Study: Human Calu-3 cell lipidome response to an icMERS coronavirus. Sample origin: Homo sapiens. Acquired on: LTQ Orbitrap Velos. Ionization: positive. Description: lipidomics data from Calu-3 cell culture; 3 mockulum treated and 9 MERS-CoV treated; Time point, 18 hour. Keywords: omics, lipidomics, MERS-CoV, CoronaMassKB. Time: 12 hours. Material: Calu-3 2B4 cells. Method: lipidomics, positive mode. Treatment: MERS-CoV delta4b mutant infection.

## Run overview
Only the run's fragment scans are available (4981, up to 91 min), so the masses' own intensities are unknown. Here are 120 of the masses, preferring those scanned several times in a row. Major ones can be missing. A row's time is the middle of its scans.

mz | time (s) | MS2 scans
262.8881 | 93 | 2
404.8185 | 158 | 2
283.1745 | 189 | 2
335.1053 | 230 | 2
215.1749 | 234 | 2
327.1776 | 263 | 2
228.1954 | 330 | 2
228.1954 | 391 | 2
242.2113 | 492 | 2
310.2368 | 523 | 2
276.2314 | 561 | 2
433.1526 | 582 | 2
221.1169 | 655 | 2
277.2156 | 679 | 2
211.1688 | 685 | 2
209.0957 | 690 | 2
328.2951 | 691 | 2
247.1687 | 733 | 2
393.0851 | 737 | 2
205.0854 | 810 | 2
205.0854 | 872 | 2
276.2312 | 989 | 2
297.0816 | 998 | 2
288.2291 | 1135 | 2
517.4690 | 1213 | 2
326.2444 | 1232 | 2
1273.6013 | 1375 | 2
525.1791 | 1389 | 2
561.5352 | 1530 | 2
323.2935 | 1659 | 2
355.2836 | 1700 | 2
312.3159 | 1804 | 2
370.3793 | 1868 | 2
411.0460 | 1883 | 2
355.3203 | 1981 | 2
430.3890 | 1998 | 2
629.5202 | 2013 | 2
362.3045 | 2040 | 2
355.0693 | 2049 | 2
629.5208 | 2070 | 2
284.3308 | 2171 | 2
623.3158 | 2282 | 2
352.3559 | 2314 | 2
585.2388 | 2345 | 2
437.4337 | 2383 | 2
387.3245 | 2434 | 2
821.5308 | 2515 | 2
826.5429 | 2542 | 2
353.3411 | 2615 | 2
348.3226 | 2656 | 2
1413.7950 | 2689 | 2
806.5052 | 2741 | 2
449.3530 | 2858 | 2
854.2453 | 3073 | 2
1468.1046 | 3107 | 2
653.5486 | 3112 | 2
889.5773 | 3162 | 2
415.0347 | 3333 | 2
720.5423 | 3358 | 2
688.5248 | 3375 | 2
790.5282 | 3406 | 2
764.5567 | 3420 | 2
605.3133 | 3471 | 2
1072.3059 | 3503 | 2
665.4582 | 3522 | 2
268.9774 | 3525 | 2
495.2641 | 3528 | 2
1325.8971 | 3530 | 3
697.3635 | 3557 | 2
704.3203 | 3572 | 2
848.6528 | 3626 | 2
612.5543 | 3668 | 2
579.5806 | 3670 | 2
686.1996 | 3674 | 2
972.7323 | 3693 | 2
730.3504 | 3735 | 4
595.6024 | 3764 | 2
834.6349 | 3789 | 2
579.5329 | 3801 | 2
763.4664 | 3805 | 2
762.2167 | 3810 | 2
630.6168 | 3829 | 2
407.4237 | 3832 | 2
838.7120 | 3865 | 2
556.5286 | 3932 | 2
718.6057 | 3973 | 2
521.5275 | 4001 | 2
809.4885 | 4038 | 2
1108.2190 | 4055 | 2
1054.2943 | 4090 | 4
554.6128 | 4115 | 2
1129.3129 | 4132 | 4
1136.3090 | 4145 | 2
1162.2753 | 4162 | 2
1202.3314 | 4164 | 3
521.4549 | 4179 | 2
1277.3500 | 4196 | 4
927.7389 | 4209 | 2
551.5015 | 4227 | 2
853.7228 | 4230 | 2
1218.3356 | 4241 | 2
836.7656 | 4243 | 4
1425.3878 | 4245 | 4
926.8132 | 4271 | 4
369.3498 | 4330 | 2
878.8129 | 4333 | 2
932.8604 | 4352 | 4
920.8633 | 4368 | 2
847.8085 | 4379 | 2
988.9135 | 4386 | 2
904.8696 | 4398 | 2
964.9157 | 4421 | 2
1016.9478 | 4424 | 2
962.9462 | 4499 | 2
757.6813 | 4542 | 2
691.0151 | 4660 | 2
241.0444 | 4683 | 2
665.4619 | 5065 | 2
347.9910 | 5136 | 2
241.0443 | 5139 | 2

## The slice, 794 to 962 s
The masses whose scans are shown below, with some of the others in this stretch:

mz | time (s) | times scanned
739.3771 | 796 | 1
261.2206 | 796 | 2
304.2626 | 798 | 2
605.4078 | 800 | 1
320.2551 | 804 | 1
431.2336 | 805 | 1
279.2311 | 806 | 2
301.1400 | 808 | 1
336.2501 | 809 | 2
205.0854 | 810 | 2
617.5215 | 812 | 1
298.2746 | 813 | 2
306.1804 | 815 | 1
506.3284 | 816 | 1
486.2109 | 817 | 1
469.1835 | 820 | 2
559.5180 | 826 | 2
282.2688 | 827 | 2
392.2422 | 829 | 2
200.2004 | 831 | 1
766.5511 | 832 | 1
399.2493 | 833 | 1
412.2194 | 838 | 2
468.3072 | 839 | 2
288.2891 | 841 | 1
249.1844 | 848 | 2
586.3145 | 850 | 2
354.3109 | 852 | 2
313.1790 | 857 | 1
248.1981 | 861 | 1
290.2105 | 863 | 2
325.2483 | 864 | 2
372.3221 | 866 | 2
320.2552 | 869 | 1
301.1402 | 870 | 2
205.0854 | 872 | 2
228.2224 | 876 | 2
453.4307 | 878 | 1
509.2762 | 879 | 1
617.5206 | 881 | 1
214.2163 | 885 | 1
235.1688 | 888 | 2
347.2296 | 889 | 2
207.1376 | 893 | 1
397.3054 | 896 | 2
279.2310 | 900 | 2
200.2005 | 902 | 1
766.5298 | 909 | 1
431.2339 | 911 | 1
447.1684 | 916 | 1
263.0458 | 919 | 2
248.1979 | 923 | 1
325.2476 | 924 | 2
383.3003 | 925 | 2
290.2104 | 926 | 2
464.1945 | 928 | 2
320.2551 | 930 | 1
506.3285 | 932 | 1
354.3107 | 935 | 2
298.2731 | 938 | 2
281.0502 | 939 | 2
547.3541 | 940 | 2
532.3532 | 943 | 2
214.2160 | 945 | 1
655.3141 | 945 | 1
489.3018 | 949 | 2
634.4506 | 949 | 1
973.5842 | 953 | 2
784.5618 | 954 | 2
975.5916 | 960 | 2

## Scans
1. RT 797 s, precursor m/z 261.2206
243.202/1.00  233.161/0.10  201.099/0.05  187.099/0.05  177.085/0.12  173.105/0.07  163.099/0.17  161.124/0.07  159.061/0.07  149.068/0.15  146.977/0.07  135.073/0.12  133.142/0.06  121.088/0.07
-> Composition C18H29O+; not identified further. This scan alone may not settle the call. Some main peaks are unassigned, so the spectrum may be mixed.

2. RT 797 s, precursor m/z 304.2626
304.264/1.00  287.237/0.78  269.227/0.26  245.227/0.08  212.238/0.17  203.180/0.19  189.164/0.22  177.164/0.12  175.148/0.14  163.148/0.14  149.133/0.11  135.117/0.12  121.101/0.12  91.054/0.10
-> Ion C20H34NO+, likely [M+H]+ of C20H33NO; structure open. Confidence 0.96. Class: Fatty Acyls.
Peak formulas, by exact mass: m/z 304.264 C20H34NO+ precursor; m/z 287.237 C20H31O+ (NH3 lost); m/z 269.227 C20H29+ (H2O + NH3 lost); m/z 245.227 C18H29+ (C2H5NO lost); m/z 212.238 C14H30N+ (C6H4O lost); m/z 203.180 C15H23+ (C5H11NO lost); m/z 189.164 C14H21+ (C6H13NO lost); m/z 177.164 C13H21+ (C7H13NO lost); m/z 175.148 C13H19+ (C7H15NO lost); m/z 163.148 C12H19+ (C8H15NO lost); m/z 149.133 C11H17+ (C9H17NO lost); m/z 135.117 C10H15+ (C10H19NO lost); m/z 121.101 C9H13+ (C11H21NO lost); m/z 91.054 C7H7+

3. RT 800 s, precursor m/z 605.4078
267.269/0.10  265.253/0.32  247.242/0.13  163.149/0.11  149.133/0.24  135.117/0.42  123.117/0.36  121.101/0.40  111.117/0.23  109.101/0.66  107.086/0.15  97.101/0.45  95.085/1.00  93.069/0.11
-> Low-mass fragments fit 149.133 C11H17+, 135.117 C10H15+, 123.117 C9H15+, 121.101 C9H13+, 111.117 C8H15+, 109.101 C8H13+, 107.086 C8H11+, 97.101 C7H13+, 95.085 C7H11+, 93.069 C7H9+. Candidate ion formulas, none certain: C41H53N2O2+ 0.13. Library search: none.

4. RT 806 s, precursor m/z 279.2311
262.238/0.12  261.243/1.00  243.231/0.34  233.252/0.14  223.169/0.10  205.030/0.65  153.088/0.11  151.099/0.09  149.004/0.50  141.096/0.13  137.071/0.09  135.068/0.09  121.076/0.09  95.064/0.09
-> Composition C18H31O2+; not identified further. This scan alone may not settle the call. Some main peaks are unassigned, so the spectrum may be mixed.

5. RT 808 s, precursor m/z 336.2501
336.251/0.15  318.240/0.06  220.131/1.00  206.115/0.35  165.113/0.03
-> Best ion formula, uncertain: C18H35NNaO3+. Another ion of the same compound would help confirm this. Confidence 0.52.
Peak formulas, by exact mass: m/z 336.251 C18H35NNaO3+ precursor; m/z 318.240 C18H33NNaO2+ (H2O lost); m/z 220.131 C11H19NNaO2+ (C7H16O lost); m/z 206.115 C10H17NNaO2+ (C8H18O lost)

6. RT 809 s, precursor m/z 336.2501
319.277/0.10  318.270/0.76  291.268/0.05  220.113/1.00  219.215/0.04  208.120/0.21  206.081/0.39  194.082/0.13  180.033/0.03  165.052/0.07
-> Best ion formula, uncertain: C18H35NNaO3+. Another ion of the same compound would help confirm this. Some main peaks are unassigned, so the spectrum may be mixed.

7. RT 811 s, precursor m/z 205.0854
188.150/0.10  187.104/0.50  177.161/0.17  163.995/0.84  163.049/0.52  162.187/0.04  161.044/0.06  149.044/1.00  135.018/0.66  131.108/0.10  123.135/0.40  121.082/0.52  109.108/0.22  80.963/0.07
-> Composition C12H13O3+; not identified further. This scan alone may not settle the call. Some main peaks are unassigned, so the spectrum may be mixed.

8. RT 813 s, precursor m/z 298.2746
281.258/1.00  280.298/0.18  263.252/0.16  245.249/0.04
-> Best ion formula, uncertain: C18H36NO2+. This scan alone may not settle the call. Some main peaks are unassigned, so the spectrum may be mixed.

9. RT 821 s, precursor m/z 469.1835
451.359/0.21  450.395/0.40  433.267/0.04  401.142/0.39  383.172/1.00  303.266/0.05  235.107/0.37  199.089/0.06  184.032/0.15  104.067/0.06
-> Best ion formula, uncertain: C26H29O8+. This scan alone may not settle the call.

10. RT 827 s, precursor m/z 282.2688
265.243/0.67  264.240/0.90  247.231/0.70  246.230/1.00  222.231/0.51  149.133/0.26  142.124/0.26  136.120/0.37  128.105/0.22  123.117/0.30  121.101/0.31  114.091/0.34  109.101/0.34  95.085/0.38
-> Mass differences fit NH3 to 265.243. Formula: undetermined. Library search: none.

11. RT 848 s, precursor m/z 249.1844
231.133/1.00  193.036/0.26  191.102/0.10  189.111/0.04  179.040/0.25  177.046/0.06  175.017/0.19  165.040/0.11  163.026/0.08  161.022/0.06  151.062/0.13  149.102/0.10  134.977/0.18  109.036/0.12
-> Composition C16H25O2+; not identified further. This scan alone may not settle the call. Some main peaks are unassigned, so the spectrum may be mixed.

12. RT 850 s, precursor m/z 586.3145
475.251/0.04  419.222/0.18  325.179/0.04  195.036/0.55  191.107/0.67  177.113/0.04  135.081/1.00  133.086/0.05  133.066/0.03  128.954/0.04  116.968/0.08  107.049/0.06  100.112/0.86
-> Best ion formula, uncertain: C36H44NO6+. Confidence 0.73.
Peak formulas, by exact mass: m/z 419.222 C27H31O4+ (C9H13NO2 lost); m/z 191.107 C12H15O2+; m/z 135.081 C9H11O+; m/z 107.049 C7H7O+; m/z 100.112 C6H14N+

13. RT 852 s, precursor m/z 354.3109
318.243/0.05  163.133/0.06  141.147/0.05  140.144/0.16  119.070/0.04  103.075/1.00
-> Likely siloxane background ion. This scan alone may not settle the call. Confidence 0.93.

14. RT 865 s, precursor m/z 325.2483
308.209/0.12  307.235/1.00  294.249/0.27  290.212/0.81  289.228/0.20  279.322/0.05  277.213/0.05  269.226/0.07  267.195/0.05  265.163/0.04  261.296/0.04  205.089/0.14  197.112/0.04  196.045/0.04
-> Best ion formula, uncertain: C18H33N2O3+.

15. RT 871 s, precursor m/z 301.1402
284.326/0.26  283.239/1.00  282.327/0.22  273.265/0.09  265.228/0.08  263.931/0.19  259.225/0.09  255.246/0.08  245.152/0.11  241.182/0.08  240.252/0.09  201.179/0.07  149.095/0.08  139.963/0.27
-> Best ion formula, uncertain: C16H22NaO4+. Some main peaks are unassigned, so the spectrum may be mixed.

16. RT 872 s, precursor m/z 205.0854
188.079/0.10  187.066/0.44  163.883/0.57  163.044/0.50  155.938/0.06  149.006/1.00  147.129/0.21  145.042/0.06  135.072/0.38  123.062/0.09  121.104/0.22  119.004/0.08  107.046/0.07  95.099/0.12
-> Composition C12H13O3+; not identified further. This scan alone may not settle the call. Some main peaks are unassigned, so the spectrum may be mixed.

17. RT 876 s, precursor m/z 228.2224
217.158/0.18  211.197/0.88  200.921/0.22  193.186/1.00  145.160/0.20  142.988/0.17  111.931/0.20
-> Mass differences fit NH3 to 211.197, H2O + NH3 to 193.186. Formula: undetermined. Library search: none.

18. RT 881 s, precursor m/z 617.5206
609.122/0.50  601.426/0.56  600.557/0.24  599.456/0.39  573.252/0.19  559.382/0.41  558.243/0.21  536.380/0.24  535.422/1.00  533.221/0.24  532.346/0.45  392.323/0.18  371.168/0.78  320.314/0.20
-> Best ion formula, uncertain: C36H70N2NaO4+. Another ion of the same compound would help confirm this. Some main peaks are unassigned, so the spectrum may be mixed.

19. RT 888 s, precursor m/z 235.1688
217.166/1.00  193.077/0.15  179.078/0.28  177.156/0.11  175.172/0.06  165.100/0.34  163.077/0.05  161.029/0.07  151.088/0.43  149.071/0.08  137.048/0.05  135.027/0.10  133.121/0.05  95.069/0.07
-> Composition C15H23O2+; not identified further. This scan alone may not settle the call. Some main peaks are unassigned, so the spectrum may be mixed.

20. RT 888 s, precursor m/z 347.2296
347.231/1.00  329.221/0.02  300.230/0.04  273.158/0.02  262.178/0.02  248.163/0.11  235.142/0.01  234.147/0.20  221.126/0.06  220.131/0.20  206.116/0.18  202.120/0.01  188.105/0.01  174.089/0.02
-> Best ion formula, uncertain: C18H32N2NaO3+. Confidence 0.56.
Peak formulas, by exact mass: m/z 347.231 C18H32N2NaO3+ precursor; m/z 329.221 C18H30N2NaO2+ (H2O lost); m/z 273.158 C14H22N2NaO2+ (C4H10O lost); m/z 262.178 C14H25NNaO2+ (C4H7NO lost); m/z 248.163 C13H23NNaO2+ (C5H9NO lost); m/z 235.142 C11H20N2NaO2+ (C7H12O lost); m/z 234.147 C12H21NNaO2+ (C6H11NO lost); m/z 221.126 C10H18N2NaO2+ (C8H14O lost); m/z 220.131 C11H19NNaO2+ (C7H13NO lost); m/z 206.116 C10H17NNaO2+ (C8H15NO lost); m/z 202.120 C11H17NNaO+ (C7H15NO2 lost); m/z 188.105 C10H15NNaO+ (C8H17NO2 lost); m/z 174.089 C9H13NNaO+ (C9H19NO2 lost)

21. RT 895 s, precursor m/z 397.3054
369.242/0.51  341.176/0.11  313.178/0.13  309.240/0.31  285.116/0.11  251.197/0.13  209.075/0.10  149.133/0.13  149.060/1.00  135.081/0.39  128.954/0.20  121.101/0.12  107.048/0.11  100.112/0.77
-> Best ion formula, uncertain: C22H41N2O4+. Confidence 0.63.
Peak formulas, by exact mass: m/z 251.197 C11H27N2O4+ (C11H14 lost); m/z 149.133 C11H17+; m/z 149.060 C9H9O2+; m/z 135.081 C9H11O+; m/z 121.101 C9H13+; m/z 100.112 C6H14N+
Ranked candidates for C22H40N2O4 [M+H]+: Cercainide, CCN(CC)CCOCC(COc1ccccc1OC)OCCN(CC)CC: 44%; something else: 56%

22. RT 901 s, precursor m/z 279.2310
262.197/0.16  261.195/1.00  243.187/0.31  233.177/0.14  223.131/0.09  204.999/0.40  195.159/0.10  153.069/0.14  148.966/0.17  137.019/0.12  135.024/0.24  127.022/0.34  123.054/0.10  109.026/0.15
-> Best ion formula, uncertain: C18H31O2+. Some main peaks are unassigned, so the spectrum may be mixed.

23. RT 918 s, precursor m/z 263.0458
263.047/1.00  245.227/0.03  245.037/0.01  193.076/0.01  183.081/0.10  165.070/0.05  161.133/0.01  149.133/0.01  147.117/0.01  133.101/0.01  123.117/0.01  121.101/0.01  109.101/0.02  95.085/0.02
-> Mass differences fit H2O to 245.037, HPO3 to 183.081, H3PO4 to 165.070. Formula: undetermined. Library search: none.

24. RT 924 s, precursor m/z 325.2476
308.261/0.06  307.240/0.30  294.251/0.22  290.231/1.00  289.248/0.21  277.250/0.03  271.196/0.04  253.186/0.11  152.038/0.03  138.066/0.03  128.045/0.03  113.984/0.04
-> Best ion formula, uncertain: C18H33N2O3+. Some main peaks are unassigned, so the spectrum may be mixed.

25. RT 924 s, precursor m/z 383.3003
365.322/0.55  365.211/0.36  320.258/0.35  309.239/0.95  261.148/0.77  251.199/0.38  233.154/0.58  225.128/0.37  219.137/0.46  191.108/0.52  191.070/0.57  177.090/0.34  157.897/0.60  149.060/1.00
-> Formula: undetermined. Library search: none.

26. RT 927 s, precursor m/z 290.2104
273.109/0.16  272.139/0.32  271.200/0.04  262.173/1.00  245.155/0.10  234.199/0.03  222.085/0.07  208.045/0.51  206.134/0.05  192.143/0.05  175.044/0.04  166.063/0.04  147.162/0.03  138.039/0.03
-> Best ion formula, uncertain: C18H28NO2+. Some main peaks are unassigned, so the spectrum may be mixed.

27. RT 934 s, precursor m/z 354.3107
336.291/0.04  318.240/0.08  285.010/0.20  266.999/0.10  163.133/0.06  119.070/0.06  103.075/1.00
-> Low-mass fragments fit 119.070 C5H11O3+. Candidate ion formulas, none certain: C20H40N3O2+ 0.16. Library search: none.

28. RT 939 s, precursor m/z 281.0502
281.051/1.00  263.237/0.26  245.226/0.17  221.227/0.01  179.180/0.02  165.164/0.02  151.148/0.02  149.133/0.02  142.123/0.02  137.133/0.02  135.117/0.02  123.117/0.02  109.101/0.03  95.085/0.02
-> Formula: undetermined. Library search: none.

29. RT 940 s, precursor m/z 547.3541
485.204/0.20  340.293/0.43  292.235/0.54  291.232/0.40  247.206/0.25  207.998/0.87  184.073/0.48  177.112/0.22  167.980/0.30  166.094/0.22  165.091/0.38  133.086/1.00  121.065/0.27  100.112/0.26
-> Low-mass fragments fit 133.086 C6H13O3+, 121.065 C8H9O+, 100.112 C6H14N+. Formula: undetermined. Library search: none.

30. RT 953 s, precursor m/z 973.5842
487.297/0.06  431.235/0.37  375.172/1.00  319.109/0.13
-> Best ion formula, uncertain: C58H87O8P2+. Confidence 0.83.
Peak formulas, by exact mass: m/z 431.235 C25H36O4P+; m/z 375.172 C21H28O4P+; m/z 319.109 C17H20O4P+

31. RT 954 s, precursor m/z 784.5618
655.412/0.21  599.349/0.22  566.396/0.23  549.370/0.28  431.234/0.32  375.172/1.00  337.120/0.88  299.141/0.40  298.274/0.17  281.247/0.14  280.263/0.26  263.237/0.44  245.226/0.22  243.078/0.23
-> Formula: undetermined. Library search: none.

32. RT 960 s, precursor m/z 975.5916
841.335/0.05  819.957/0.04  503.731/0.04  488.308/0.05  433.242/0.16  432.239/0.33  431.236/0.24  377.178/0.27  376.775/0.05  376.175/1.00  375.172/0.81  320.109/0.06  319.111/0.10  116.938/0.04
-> Best ion formula, uncertain: C58H87O8P2+. What was isolated is the M+2 isotope of that ion. Confidence 0.74.

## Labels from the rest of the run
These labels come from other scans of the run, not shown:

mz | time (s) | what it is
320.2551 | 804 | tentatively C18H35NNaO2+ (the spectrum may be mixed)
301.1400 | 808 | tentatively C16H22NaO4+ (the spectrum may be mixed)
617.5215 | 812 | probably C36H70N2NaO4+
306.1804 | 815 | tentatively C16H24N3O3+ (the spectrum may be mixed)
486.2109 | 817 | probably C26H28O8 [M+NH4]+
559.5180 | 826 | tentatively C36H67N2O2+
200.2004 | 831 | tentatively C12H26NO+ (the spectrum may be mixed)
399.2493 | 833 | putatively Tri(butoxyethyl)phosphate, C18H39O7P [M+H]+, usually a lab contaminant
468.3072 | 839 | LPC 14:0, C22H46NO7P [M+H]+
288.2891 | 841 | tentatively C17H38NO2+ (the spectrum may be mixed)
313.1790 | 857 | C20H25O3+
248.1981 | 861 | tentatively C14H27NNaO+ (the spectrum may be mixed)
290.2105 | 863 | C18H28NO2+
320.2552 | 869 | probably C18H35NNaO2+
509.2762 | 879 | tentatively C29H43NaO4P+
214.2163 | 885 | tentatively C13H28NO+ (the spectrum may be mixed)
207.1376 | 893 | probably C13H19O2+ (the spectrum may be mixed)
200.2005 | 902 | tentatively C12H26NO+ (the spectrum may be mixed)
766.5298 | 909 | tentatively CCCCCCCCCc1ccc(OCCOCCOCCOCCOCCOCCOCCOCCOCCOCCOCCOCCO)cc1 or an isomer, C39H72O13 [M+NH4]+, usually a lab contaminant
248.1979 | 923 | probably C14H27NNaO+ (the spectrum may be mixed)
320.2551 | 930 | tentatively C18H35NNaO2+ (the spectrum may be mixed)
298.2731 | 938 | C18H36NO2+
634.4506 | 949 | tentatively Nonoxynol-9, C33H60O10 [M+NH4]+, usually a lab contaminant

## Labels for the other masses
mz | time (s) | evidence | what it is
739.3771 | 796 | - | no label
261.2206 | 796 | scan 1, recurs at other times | probably C18H29O+ (the spectrum may be mixed) (perhaps background, or a peak's tail)
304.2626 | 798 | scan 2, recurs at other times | probably C20H33NO [M+H]+ (perhaps background, or a peak's tail)
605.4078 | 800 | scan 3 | no label
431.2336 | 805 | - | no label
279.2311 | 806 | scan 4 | probably C18H31O2+ (the spectrum may be mixed)
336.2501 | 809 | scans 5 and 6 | tentatively C18H35NNaO3+
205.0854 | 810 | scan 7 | probably C12H13O3+ (the spectrum may be mixed)
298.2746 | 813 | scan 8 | tentatively C18H36NO2+ (the spectrum may be mixed)
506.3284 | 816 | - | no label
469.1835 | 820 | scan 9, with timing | probably [M+H]+ of the molecule that gives 486.2109 (C26H28O8)
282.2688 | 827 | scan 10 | no label
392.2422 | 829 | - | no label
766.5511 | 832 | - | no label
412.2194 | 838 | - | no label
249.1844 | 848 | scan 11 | probably C16H25O2+ (the spectrum may be mixed)
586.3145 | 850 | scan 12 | tentatively C36H44NO6+
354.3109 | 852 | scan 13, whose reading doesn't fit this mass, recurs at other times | no label (perhaps background, or a peak's tail)
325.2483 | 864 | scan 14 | tentatively C18H33N2O3+
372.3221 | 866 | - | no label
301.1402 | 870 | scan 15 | tentatively C16H22NaO4+ (the spectrum may be mixed)
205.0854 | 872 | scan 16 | probably C12H13O3+ (the spectrum may be mixed)
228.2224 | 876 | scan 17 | no label
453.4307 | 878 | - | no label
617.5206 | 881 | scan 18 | tentatively C36H70N2NaO4+ (the spectrum may be mixed)
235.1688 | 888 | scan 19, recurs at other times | probably C15H23O2+ (the spectrum may be mixed) (perhaps background, or a peak's tail)
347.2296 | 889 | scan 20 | tentatively C18H32N2NaO3+
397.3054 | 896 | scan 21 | tentatively C22H41N2O4+
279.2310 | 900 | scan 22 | tentatively C18H31O2+ (the spectrum may be mixed)
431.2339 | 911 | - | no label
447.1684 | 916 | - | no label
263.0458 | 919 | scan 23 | no label
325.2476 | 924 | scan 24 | tentatively C18H33N2O3+ (the spectrum may be mixed)
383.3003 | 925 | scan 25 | no label
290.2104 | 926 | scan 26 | tentatively C18H28NO2+ (the spectrum may be mixed)
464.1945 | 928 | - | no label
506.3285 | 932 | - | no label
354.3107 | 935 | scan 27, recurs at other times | no label (perhaps background, or a peak's tail)
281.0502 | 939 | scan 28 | no label
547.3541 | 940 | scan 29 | no label
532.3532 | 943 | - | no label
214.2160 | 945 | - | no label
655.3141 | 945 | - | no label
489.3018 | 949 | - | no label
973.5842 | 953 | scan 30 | tentatively C58H87O8P2+
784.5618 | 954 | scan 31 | no label
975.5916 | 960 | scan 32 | perhaps an isotope peak of C58H87O8P2+

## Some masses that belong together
- At 817 s, 2 masses probably come from one molecule, C26H28O8: 486.2109 [M+NH4]+ and 469.1835 [M+H]+.